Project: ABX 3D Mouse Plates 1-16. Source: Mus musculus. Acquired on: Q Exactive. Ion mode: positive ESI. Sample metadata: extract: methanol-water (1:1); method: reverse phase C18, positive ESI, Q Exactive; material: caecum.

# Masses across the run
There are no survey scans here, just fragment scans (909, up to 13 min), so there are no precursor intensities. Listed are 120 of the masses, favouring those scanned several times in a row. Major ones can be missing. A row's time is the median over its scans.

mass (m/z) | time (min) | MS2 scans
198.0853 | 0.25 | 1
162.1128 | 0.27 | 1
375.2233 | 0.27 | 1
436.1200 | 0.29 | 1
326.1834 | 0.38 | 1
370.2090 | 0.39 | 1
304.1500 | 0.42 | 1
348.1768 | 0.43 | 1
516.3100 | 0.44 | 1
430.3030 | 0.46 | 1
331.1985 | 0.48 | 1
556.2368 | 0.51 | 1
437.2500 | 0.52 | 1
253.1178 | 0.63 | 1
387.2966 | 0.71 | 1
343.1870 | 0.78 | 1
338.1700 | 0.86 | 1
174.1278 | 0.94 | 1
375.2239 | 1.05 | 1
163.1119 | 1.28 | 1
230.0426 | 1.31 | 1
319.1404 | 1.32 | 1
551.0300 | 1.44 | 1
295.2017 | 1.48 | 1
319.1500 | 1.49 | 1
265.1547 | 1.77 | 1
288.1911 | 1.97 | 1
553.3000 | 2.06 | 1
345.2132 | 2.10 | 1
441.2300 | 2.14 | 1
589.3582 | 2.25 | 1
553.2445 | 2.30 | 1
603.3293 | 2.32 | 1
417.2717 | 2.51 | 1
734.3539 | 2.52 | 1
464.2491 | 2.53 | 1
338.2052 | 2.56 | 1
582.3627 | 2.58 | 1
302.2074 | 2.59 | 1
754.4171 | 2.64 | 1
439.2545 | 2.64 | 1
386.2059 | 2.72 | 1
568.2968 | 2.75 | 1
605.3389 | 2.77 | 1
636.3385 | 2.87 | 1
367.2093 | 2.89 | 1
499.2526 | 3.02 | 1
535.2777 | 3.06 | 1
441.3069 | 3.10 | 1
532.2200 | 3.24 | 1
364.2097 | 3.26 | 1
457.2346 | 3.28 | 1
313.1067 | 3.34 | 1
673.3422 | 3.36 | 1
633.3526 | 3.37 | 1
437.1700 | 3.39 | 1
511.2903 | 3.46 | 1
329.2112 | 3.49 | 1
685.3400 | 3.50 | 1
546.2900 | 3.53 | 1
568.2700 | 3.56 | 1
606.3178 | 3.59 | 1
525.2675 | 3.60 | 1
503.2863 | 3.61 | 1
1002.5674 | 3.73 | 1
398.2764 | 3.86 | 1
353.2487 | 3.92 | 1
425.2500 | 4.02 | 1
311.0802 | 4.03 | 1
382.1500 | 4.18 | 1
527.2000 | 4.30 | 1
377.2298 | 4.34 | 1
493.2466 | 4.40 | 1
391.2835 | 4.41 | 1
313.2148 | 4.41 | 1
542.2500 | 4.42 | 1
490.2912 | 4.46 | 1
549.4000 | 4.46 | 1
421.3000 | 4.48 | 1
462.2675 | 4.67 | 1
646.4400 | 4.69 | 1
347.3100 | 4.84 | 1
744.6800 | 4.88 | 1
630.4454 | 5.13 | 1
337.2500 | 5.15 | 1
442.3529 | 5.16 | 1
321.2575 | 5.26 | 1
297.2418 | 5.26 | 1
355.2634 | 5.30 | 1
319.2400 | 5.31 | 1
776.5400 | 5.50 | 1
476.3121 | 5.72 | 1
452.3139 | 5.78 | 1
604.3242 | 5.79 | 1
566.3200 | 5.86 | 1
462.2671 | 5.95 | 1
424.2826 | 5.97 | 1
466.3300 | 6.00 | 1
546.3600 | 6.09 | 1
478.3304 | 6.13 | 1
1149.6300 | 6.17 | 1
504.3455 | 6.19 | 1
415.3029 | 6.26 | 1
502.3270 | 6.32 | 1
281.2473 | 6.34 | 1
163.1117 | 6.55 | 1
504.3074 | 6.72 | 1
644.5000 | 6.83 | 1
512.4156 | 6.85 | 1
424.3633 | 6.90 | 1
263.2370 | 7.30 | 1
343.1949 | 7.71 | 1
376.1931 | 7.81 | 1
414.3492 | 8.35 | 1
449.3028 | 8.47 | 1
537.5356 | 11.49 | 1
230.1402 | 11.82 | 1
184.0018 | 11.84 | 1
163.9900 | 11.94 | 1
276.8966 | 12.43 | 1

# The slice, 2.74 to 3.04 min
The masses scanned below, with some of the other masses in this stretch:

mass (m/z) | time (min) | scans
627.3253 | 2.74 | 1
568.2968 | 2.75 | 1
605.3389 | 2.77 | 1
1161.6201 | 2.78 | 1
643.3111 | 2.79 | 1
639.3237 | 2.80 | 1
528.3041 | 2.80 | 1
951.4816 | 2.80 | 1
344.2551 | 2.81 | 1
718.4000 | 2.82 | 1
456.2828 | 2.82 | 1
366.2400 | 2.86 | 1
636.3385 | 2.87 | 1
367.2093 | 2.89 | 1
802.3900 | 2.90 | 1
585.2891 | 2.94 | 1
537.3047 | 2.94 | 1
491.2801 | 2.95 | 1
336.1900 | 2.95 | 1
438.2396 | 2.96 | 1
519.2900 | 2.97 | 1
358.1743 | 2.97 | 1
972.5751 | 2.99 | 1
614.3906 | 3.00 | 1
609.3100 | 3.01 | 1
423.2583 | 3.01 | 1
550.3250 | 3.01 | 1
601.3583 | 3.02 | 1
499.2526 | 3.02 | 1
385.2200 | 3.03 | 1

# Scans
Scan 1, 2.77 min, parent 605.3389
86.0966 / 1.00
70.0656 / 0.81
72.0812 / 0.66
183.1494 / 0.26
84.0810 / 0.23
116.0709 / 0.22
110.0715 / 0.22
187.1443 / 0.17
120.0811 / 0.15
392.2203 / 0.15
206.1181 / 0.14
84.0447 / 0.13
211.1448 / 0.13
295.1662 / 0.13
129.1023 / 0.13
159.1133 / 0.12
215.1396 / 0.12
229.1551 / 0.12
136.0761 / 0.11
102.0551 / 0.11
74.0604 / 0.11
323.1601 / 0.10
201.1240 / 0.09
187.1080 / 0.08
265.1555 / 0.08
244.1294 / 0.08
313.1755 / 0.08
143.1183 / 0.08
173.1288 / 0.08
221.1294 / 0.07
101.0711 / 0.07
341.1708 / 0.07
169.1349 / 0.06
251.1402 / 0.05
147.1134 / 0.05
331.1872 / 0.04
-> Ion C27H49N4O11+, likely [M+H]+ of C27H48N4O11; structure open. A better scan would help confirm this. (p = 0.84).
Peaks:
  392.2203: C22H32O6+•
  341.1708: C16H25N2O6+
  331.1872: C15H27N2O6+
  323.1601: C16H23N2O5+
  313.1755: C15H25N2O5+
  295.1662: C15H23N2O4+
  265.1555: C14H21N2O3+
  251.1402: C13H19N2O3+
  244.1294: C10H18N3O4+
  229.1551: C11H21N2O3+
  221.1294: C12H17N2O2+
  215.1396: C10H19N2O3+
  211.1448: C11H19N2O2+
  206.1181: C12H16NO2+
  201.1240: C9H17N2O3+
  187.1443: C9H19N2O2+
  187.1080: C8H15N2O3+
  183.1494: C10H19N2O+
  173.1288: C8H17N2O2+
  159.1133: C7H15N2O2+
  147.1134: C6H15N2O2+
  143.1183: C7H15N2O+
  136.0761: C8H10NO+
  129.1023: C6H13N2O+
  120.0811: C8H10N+
  116.0709: C5H10NO2+
  110.0715: C5H8N3+
  102.0551: C4H8NO2+
  101.0711: C4H9N2O+
  86.0966: C5H12N+
  84.0810: C5H10N+
  84.0447: C4H6NO+
  74.0604: C3H8NO+
  72.0812: C4H10N+
  70.0656: C4H8N+

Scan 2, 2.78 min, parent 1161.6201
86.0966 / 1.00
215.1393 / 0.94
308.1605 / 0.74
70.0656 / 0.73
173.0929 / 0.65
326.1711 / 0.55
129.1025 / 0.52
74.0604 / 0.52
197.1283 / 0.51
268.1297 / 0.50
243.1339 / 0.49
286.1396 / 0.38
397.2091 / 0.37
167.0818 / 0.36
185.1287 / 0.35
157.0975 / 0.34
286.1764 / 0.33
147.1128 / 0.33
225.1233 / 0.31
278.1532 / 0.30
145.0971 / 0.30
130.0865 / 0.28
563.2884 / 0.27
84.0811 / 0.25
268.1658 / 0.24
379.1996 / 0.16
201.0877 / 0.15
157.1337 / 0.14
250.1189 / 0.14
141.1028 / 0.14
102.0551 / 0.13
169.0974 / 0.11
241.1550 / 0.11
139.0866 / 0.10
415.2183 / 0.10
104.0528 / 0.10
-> Best ion formula, uncertain: C50H89N12O17S+. (p = 0.53).
Peaks:
  286.1396: C12H20N3O5+
  278.1532: C11H24N3O3S+
  243.1339: C11H19N2O4+
  225.1233: C11H17N2O3+
  215.1393: C10H19N2O3+
  197.1283: C10H17N2O2+
  185.1287: C9H17N2O2+
  173.0929: C7H13N2O3+
  157.1337: C8H17N2O+
  157.0975: C7H13N2O2+
  147.1128: C6H15N2O2+
  145.0971: C6H13N2O2+
  141.1028: C7H13N2O+
  139.0866: C7H11N2O+
  130.0865: C6H12NO2+
  129.1025: C6H13N2O+
  104.0528: C4H10NS+
  102.0551: C4H8NO2+
  86.0966: C5H12N+
  84.0811: C5H10N+
  74.0604: C3H8NO+
  70.0656: C4H8N+

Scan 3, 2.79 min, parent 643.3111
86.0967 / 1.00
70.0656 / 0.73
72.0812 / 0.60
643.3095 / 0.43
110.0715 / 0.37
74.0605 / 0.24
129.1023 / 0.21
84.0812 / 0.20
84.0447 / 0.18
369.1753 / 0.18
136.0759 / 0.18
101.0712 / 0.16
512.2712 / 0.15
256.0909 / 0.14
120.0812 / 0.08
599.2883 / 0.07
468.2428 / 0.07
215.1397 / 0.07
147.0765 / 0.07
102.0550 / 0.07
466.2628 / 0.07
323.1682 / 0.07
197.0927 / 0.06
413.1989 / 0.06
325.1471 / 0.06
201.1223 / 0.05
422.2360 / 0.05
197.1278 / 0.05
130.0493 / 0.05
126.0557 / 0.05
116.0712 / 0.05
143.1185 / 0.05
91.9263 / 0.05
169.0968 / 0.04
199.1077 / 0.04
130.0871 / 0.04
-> By mass alone: 147.0765 C5H11N2O3+, 136.0759 C8H10NO+, 129.1023 C6H13N2O+, 126.0557 C6H8NO2+, 120.0812 C8H10N+, 116.0712 C5H10NO2+, 110.0715 C5H8N3+, 102.0550 C4H8NO2+, 101.0712 C4H9N2O+, 86.0967 C5H12N+, 84.0812 C5H10N+, 84.0447 C4H6NO+, 74.0605 C3H8NO+, 72.0812 C4H10N+, 70.0656 C4H8N+. No confident formula. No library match.

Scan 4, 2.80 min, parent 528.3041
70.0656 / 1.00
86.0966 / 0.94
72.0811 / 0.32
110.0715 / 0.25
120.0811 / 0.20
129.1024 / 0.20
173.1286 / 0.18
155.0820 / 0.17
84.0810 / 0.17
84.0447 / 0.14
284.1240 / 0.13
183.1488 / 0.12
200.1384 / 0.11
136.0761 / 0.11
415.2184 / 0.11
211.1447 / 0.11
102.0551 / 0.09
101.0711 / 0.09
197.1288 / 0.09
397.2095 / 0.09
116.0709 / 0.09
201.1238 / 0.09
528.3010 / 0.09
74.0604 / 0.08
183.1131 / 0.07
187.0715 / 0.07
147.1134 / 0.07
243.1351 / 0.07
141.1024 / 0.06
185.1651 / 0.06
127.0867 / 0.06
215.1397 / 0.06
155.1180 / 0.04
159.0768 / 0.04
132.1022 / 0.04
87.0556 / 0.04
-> Ion C24H42N5O8+, likely [M+H]+ of C24H41N5O8; structure open. A better scan would help confirm this. (p = 0.88).
Peaks:
  528.3010: C24H42N5O8+ precursor
  415.2184: C18H31N4O7+
  397.2095: C18H29N4O6+
  284.1240: C12H18N3O5+
  243.1351: C11H19N2O4+
  215.1397: C10H19N2O3+
  211.1447: C11H19N2O2+
  201.1238: C9H17N2O3+
  197.1288: C10H17N2O2+
  187.0715: C7H11N2O4+
  185.1651: C10H21N2O+
  183.1488: C10H19N2O+
  183.1131: C9H15N2O2+
  173.1286: C8H17N2O2+
  155.0820: C7H11N2O2+
  147.1134: C6H15N2O2+
  141.1024: C7H13N2O+
  136.0761: C8H10NO+
  129.1024: C6H13N2O+
  127.0867: C6H11N2O+
  120.0811: C8H10N+
  116.0709: C5H10NO2+
  110.0715: C5H8N3+
  102.0551: C4H8NO2+
  101.0711: C4H9N2O+
  86.0966: C5H12N+
  84.0810: C5H10N+
  84.0447: C4H6NO+
  74.0604: C3H8NO+
  72.0811: C4H10N+
  70.0656: C4H8N+

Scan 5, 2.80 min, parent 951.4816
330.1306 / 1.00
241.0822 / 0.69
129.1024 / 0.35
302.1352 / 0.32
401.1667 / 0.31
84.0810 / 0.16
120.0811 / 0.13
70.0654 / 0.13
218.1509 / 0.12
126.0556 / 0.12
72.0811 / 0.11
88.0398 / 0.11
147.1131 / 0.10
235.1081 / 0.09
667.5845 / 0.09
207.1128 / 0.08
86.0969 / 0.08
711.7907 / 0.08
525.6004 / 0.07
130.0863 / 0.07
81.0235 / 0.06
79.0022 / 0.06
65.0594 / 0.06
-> By mass alone: 147.1131 C6H15N2O2+, 130.0863 C6H12NO2+, 129.1024 C6H13N2O+, 126.0556 C6H8NO2+, 120.0811 C8H10N+, 88.0398 C3H6NO2+, 86.0969 C5H12N+, 84.0810 C5H10N+, 72.0811 C4H10N+, 70.0654 C4H8N+. No confident formula. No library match.

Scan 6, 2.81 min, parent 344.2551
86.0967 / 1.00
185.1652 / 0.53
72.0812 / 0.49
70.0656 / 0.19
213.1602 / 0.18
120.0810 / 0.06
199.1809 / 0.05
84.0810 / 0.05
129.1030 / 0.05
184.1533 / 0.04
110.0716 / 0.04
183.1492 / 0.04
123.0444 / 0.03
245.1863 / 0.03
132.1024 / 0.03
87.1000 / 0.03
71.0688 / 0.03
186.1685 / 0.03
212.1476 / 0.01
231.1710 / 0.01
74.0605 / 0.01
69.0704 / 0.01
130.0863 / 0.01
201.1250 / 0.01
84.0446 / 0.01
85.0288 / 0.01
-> Ion C17H34N3O4+, likely [M+H]+ of C17H33N3O4; structure open. (p = 0.98). Class: Polypeptides.
Peaks:
  213.1602: C11H21N2O2+
  199.1809: C11H23N2O+
  185.1652: C10H21N2O+
  129.1030: C6H13N2O+
  120.0810: C8H10N+
  86.0967: C5H12N+
  84.0810: C5H10N+
  72.0812: C4H10N+
  70.0656: C4H8N+
Ranked candidates for C17H33N3O4 [M+H]+:
  6% Val-Ile-Ile, CCC(C)C(NC(=O)C(NC(=O)C(N)C(C)C)C(C)CC)C(=O)O
  4% Val-Ile-Leu, CCC(C)C(NC(=O)C(N)C(C)C)C(=O)NC(CC(C)C)C(=O)O
  3% Val-Leu-Ile, CCC(C)C(NC(=O)C(CC(C)C)NC(=O)C(N)C(C)C)C(=O)O
  87% none of these

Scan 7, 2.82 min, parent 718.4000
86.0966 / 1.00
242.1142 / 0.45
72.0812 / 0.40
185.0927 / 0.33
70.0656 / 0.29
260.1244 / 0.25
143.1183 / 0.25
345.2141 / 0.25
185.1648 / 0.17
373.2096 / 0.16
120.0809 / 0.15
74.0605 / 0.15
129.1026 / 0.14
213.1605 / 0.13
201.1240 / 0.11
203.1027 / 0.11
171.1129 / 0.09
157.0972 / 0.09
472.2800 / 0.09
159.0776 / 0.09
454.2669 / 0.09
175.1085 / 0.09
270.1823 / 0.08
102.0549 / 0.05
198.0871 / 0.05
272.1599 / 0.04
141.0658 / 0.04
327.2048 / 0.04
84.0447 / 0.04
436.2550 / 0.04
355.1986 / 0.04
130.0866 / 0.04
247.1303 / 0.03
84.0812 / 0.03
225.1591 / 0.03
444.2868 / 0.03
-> Best ion formula, uncertain: C31H56N7O12+. (p = 0.69).
Peaks:
  373.2096: C16H29N4O6+
  345.2141: C15H29N4O5+
  270.1823: C13H24N3O3+
  260.1244: C10H18N3O5+
  242.1142: C10H16N3O4+
  213.1605: C11H21N2O2+
  203.1027: C8H15N2O4+
  201.1240: C9H17N2O3+
  198.0871: C8H12N3O3+
  185.1648: C10H21N2O+
  185.0927: C8H13N2O3+
  175.1085: C7H15N2O3+
  171.1129: C8H15N2O2+
  159.0776: C6H11N2O3+
  157.0972: C7H13N2O2+
  143.1183: C7H15N2O+
  141.0658: C6H9N2O2+
  129.1026: C6H13N2O+
  120.0809: C8H10N+
  102.0549: C4H8NO2+
  86.0966: C5H12N+
  84.0447: C4H6NO+
  74.0605: C3H8NO+
  72.0812: C4H10N+
  70.0656: C4H8N+

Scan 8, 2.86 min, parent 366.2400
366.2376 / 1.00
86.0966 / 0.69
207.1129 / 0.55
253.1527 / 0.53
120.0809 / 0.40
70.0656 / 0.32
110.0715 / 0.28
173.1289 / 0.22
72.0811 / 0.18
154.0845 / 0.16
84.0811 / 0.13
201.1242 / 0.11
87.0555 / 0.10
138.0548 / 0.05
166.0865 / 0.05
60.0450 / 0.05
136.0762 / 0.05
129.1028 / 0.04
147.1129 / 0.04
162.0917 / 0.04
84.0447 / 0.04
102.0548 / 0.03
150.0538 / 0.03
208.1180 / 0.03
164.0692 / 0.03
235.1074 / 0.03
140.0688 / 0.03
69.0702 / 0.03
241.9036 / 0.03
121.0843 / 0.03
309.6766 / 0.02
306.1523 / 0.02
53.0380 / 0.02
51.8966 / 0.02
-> By mass alone: 173.1289 C8H17N2O2+, 147.1129 C6H15N2O2+, 136.0762 C8H10NO+, 129.1028 C6H13N2O+, 120.0809 C8H10N+, 110.0715 C5H8N3+, 87.0555 C3H7N2O+, 86.0966 C5H12N+, 84.0811 C5H10N+, 84.0447 C4H6NO+, 72.0811 C4H10N+, 70.0656 C4H8N+, 60.0450 C2H6NO+. No confident formula. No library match.

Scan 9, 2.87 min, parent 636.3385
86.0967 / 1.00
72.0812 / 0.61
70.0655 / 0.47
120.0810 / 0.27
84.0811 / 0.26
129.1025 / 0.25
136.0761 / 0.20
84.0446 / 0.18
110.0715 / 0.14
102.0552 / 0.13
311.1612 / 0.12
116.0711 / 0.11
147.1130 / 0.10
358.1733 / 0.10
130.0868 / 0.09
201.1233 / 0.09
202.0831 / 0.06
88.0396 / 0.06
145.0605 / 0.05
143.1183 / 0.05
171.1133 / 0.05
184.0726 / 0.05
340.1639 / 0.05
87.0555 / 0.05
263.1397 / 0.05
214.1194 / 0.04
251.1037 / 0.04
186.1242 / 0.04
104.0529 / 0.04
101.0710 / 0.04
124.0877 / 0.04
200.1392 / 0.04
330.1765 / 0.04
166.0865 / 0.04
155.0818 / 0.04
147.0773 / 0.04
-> Best ion formula, uncertain: C29H46N7O9+. (p = 0.55).
Peaks:
  358.1733: C14H24N5O6+
  263.1397: C14H19N2O3+
  214.1194: C9H16N3O3+
  201.1233: C9H17N2O3+
  200.1392: C9H18N3O2+
  186.1242: C8H16N3O2+
  171.1133: C8H15N2O2+
  147.1130: C6H15N2O2+
  145.0605: C5H9N2O3+
  143.1183: C7H15N2O+
  136.0761: C8H10NO+
  130.0868: C6H12NO2+
  129.1025: C6H13N2O+
  124.0877: C6H10N3+
  120.0810: C8H10N+
  116.0711: C5H10NO2+
  110.0715: C5H8N3+
  102.0552: C4H8NO2+
  101.0710: C4H9N2O+
  88.0396: C3H6NO2+
  87.0555: C3H7N2O+
  86.0967: C5H12N+
  84.0811: C5H10N+
  84.0446: C4H6NO+
  72.0812: C4H10N+
  70.0655: C4H8N+

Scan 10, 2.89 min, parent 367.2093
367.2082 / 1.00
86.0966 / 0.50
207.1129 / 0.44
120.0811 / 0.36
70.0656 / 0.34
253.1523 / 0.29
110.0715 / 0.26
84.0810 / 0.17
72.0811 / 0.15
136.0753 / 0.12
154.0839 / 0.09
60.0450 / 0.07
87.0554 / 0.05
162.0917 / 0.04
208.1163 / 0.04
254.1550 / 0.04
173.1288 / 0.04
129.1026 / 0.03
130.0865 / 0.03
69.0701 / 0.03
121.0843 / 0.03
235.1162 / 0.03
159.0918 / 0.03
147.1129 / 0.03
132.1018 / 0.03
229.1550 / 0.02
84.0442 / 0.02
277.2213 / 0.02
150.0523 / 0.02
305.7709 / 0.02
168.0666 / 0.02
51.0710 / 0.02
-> By mass alone: 173.1288 C8H17N2O2+, 159.0918 C10H11N2+, 147.1129 C6H15N2O2+, 130.0865 C6H12NO2+, 129.1026 C6H13N2O+, 120.0811 C8H10N+, 110.0715 C5H8N3+, 87.0554 C3H7N2O+, 86.0966 C5H12N+, 84.0810 C5H10N+, 72.0811 C4H10N+, 70.0656 C4H8N+, 69.0701 C5H9+, 60.0450 C2H6NO+. No confident formula. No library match.

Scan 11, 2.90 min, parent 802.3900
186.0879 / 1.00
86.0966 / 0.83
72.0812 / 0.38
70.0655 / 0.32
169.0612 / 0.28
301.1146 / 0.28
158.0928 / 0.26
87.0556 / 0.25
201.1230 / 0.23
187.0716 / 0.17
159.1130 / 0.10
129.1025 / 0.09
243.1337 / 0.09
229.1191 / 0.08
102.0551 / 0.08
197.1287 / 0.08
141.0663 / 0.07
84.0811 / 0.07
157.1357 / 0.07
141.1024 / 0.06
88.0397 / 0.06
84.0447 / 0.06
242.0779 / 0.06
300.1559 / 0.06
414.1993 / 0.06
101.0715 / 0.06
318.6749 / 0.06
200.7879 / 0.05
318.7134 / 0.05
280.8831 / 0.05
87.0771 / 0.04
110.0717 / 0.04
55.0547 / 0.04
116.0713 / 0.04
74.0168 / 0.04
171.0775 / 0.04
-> Best ion formula, uncertain: C33H56N9O14+. (p = 0.58).
Peaks:
  300.1559: C13H22N3O5+
  243.1337: C11H19N2O4+
  242.0779: C9H12N3O5+
  201.1230: C9H17N2O3+
  197.1287: C10H17N2O2+
  187.0716: C7H11N2O4+
  186.0879: C7H12N3O3+
  171.0775: C7H11N2O3+
  169.0612: C7H9N2O3+
  159.1130: C7H15N2O2+
  158.0928: C6H12N3O2+
  141.1024: C7H13N2O+
  141.0663: C6H9N2O2+
  129.1025: C6H13N2O+
  116.0713: C5H10NO2+
  110.0717: C5H8N3+
  102.0551: C4H8NO2+
  101.0715: C4H9N2O+
  88.0397: C3H6NO2+
  87.0556: C3H7N2O+
  86.0966: C5H12N+
  84.0811: C5H10N+
  84.0447: C4H6NO+
  72.0812: C4H10N+
  70.0655: C4H8N+
  55.0547: C4H7+

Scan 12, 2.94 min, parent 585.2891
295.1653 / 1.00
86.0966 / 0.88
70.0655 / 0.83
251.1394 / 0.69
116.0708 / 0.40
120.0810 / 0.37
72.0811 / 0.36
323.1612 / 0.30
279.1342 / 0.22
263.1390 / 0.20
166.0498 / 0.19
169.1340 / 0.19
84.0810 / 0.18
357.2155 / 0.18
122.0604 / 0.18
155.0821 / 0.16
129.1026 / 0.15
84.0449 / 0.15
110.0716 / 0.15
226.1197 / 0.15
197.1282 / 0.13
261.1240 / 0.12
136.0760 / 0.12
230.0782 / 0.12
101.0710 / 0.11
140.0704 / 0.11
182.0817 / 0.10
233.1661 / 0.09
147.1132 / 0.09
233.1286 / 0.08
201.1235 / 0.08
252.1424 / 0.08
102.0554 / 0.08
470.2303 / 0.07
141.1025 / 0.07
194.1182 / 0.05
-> Best ion formula, uncertain: C25H41N6O10+. This ion alone may not settle the call. (p = 0.63).
Peaks:
  323.1612: C16H23N2O5+
  295.1653: C15H23N2O4+
  279.1342: C14H19N2O4+
  263.1390: C14H19N2O3+
  261.1240: C14H17N2O3+
  251.1394: C13H19N2O3+
  233.1661: C14H21N2O+
  233.1286: C13H17N2O2+
  230.0782: C8H12N3O5+
  226.1197: C10H16N3O3+
  201.1235: C9H17N2O3+
  197.1282: C10H17N2O2+
  194.1182: C11H16NO2+
  182.0817: C9H12NO3+
  169.1340: C9H17N2O+
  166.0498: C8H8NO3+
  155.0821: C7H11N2O2+
  147.1132: C6H15N2O2+
  141.1025: C7H13N2O+
  140.0704: C7H10NO2+
  136.0760: C8H10NO+
  129.1026: C6H13N2O+
  122.0604: C7H8NO+
  120.0810: C8H10N+
  116.0708: C5H10NO2+
  110.0716: C5H8N3+
  102.0554: C4H8NO2+
  101.0710: C4H9N2O+
  86.0966: C5H12N+
  84.0810: C5H10N+
  84.0449: C4H6NO+
  72.0811: C4H10N+
  70.0655: C4H8N+

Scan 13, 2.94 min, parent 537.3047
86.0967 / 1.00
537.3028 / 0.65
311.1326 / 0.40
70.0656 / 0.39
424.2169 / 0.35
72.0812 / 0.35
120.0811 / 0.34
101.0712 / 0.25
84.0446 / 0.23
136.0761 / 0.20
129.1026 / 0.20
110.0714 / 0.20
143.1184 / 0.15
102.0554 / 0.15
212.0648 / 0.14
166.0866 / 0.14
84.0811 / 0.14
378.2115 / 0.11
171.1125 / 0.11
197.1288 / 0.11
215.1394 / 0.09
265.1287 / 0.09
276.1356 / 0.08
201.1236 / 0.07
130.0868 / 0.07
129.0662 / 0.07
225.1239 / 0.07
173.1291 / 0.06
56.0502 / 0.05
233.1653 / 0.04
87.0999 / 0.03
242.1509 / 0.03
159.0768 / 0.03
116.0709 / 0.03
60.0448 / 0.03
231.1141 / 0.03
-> By mass alone: 173.1291 C8H17N2O2+, 143.1184 C7H15N2O+, 136.0761 C8H10NO+, 130.0868 C6H12NO2+, 129.1026 C6H13N2O+, 129.0662 C5H9N2O2+, 120.0811 C8H10N+, 110.0714 C5H8N3+, 102.0554 C4H8NO2+, 101.0712 C4H9N2O+, 86.0967 C5H12N+, 84.0811 C5H10N+, 84.0446 C4H6NO+, 72.0812 C4H10N+, 70.0656 C4H8N+, 56.0502 C3H6N+. No confident formula. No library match.

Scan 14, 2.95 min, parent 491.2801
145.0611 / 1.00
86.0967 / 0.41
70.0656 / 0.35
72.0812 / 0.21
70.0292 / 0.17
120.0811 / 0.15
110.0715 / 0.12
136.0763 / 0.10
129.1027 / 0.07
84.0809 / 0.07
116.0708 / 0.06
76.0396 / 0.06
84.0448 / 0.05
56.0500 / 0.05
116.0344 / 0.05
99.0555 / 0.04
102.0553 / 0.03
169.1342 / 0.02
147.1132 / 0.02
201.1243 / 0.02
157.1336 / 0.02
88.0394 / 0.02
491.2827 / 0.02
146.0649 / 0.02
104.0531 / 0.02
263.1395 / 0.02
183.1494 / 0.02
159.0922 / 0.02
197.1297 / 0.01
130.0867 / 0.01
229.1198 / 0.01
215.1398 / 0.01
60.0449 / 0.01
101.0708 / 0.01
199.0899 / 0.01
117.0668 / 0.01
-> By mass alone: 145.0611 C5H9N2O3+, 136.0763 C8H10NO+, 129.1027 C6H13N2O+, 120.0811 C8H10N+, 116.0708 C5H10NO2+, 110.0715 C5H8N3+, 86.0967 C5H12N+, 84.0809 C5H10N+, 84.0448 C4H6NO+, 76.0396 C2H6NO2+, 72.0812 C4H10N+, 70.0656 C4H8N+, 70.0292 C3H4NO+, 56.0500 C3H6N+. Candidate ion formulas, none certain: C24H39N6O3S+ 0.12. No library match.

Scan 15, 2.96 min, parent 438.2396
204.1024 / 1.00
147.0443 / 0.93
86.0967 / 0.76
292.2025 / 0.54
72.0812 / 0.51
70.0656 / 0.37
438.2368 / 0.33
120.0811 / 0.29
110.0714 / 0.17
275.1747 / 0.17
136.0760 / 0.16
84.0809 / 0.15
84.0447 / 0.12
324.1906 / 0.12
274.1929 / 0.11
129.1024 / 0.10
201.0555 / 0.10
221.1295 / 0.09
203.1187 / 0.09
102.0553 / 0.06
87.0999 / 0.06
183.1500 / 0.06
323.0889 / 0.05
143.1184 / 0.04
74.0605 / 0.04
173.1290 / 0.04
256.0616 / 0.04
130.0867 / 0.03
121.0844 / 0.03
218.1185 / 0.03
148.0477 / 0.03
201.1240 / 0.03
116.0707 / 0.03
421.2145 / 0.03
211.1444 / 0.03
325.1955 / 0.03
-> Tentatively Dicoumaroyl Spermidine, O=C(C=Cc1ccc(O)cc1)NCCCCNCCCNC(=O)C=Cc1ccc(O)cc1 (C25H31N3O4, [M+H]+). (p = 0.66).
Peaks:
  438.2368: C25H32N3O4+ precursor
  292.2025: C16H26N3O2+
  221.1295: C12H17N2O2+
  204.1024: C12H14NO2+
  203.1187: C12H15N2O+
  201.0555: C12H9O3+
  183.1500: C10H19N2O+
  147.0443: C9H7O2+
  136.0760: C8H10NO+
  129.1024: C6H13N2O+
  120.0811: C8H10N+
  110.0714: C5H8N3+
  102.0553: C4H8NO2+
  86.0967: C5H12N+
  84.0809: C5H10N+
  84.0447: C4H6NO+
  72.0812: C4H10N+
  70.0656: C4H8N+
Ranked candidates for C25H31N3O4 [M+H]+:
  66% Dicoumaroyl Spermidine, O=C(C=Cc1ccc(O)cc1)NCCCCNCCCNC(=O)C=Cc1ccc(O)cc1
  5% O=C1CC(c2ccc(O)cc2)NCCCN(C(=O)C=Cc2ccc(O)cc2)CCCCN1
  3% NCCCNCCCCN(C(=O)C=Cc1ccc(O)cc1)C(=O)C=Cc1ccc(O)cc1
  26% none of these

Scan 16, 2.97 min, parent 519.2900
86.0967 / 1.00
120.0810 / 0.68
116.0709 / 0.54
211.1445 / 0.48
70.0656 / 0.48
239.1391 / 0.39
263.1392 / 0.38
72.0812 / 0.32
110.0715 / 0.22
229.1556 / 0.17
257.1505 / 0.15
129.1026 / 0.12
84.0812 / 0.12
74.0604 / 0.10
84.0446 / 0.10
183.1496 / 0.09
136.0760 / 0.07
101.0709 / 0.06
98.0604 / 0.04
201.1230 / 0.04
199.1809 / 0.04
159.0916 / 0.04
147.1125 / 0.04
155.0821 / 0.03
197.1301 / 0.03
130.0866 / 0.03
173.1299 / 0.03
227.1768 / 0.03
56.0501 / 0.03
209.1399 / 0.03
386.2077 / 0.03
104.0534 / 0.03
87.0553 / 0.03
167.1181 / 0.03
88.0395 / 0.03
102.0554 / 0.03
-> Best ion formula, uncertain: C23H40N6NaO6+. This ion alone may not settle the call. (p = 0.70).
Peaks:
  263.1392: C14H19N2O3+
  239.1391: C12H19N2O3+
  229.1556: C11H21N2O3+
  211.1445: C11H19N2O2+
  183.1496: C10H19N2O+
  136.0760: C8H10NO+
  129.1026: C6H13N2O+
  120.0810: C8H10N+
  116.0709: C5H10NO2+
  110.0715: C5H8N3+
  101.0709: C4H9N2O+
  98.0604: C5H8NO+
  86.0967: C5H12N+
  84.0812: C5H10N+
  84.0446: C4H6NO+
  74.0604: C3H8NO+
  72.0812: C4H10N+
  70.0656: C4H8N+

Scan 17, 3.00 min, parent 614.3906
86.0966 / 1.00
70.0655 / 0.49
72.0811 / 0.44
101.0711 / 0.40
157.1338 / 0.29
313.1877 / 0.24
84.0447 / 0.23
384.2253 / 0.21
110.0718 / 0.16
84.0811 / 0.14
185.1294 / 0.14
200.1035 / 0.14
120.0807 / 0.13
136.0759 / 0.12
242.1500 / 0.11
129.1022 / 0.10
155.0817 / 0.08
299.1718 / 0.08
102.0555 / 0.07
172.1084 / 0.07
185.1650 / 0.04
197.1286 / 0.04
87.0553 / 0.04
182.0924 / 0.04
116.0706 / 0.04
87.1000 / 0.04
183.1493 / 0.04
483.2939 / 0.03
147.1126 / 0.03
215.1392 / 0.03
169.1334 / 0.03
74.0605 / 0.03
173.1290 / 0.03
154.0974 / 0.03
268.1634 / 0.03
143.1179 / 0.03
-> Ion C28H52N7O8+, likely [M+H]+ of C28H51N7O8; structure open. (p = 0.82). Class: Carboxylic acids and derivatives. A better scan would help confirm this.
Peaks:
  384.2253: C17H30N5O5+
  313.1877: C14H25N4O4+
  299.1718: C13H23N4O4+
  242.1500: C11H20N3O3+
  200.1035: C8H14N3O3+
  197.1286: C10H17N2O2+
  185.1650: C10H21N2O+
  185.1294: C9H17N2O2+
  172.1084: C7H14N3O2+
  157.1338: C8H17N2O+
  155.0817: C7H11N2O2+
  136.0759: C8H10NO+
  129.1022: C6H13N2O+
  120.0807: C8H10N+
  110.0718: C5H8N3+
  102.0555: C4H8NO2+
  101.0711: C4H9N2O+
  87.0553: C3H7N2O+
  86.0966: C5H12N+
  84.0811: C5H10N+
  84.0447: C4H6NO+
  72.0811: C4H10N+
  70.0655: C4H8N+

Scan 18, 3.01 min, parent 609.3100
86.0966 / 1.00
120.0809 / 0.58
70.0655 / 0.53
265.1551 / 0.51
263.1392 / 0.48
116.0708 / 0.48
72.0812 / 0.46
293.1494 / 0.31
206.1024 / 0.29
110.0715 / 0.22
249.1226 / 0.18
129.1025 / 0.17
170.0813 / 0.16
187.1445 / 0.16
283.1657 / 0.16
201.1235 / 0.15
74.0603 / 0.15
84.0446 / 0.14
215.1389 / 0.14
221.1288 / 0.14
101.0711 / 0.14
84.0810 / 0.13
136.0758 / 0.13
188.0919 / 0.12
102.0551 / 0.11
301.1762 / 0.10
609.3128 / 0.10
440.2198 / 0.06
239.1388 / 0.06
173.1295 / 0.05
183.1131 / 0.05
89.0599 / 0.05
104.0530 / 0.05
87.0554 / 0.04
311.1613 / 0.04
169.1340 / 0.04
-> By mass alone: 170.0813 C8H12NO3+, 136.0758 C8H10NO+, 129.1025 C6H13N2O+, 120.0809 C8H10N+, 116.0708 C5H10NO2+, 110.0715 C5H8N3+, 102.0551 C4H8NO2+, 101.0711 C4H9N2O+, 86.0966 C5H12N+, 84.0810 C5H10N+, 84.0446 C4H6NO+, 74.0603 C3H8NO+, 72.0812 C4H10N+, 70.0655 C4H8N+. No confident formula. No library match.

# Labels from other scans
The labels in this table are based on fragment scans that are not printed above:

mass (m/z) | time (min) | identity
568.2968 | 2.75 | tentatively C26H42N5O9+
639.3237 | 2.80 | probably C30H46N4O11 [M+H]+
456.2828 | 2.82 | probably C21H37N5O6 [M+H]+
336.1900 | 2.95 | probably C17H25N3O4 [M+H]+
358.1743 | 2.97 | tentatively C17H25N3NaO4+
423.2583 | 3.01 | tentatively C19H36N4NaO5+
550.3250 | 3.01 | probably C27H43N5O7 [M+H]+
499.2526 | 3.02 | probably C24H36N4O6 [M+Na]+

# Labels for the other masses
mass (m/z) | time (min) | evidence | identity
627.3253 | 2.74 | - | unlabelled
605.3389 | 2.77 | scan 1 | probably C27H48N4O11 [M+H]+
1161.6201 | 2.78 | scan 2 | tentatively C50H89N12O17S+
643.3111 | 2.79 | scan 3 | unlabelled
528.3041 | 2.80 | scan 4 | probably C24H41N5O8 [M+H]+
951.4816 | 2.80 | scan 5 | unlabelled
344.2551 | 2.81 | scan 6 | probably C17H33N3O4 [M+H]+
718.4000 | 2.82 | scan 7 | tentatively C31H56N7O12+
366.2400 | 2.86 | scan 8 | unlabelled
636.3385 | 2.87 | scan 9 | tentatively C29H46N7O9+
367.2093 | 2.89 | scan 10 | unlabelled
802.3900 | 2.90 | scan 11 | tentatively C33H56N9O14+
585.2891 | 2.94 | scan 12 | tentatively C25H41N6O10+
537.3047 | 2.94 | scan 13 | unlabelled
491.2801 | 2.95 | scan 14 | unlabelled
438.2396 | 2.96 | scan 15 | tentatively Dicoumaroyl Spermidine, C25H31N3O4 [M+H]+
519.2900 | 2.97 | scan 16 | tentatively C23H40N6NaO6+
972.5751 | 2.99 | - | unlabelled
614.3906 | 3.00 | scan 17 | probably C28H51N7O8 [M+H]+
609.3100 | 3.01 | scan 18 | unlabelled
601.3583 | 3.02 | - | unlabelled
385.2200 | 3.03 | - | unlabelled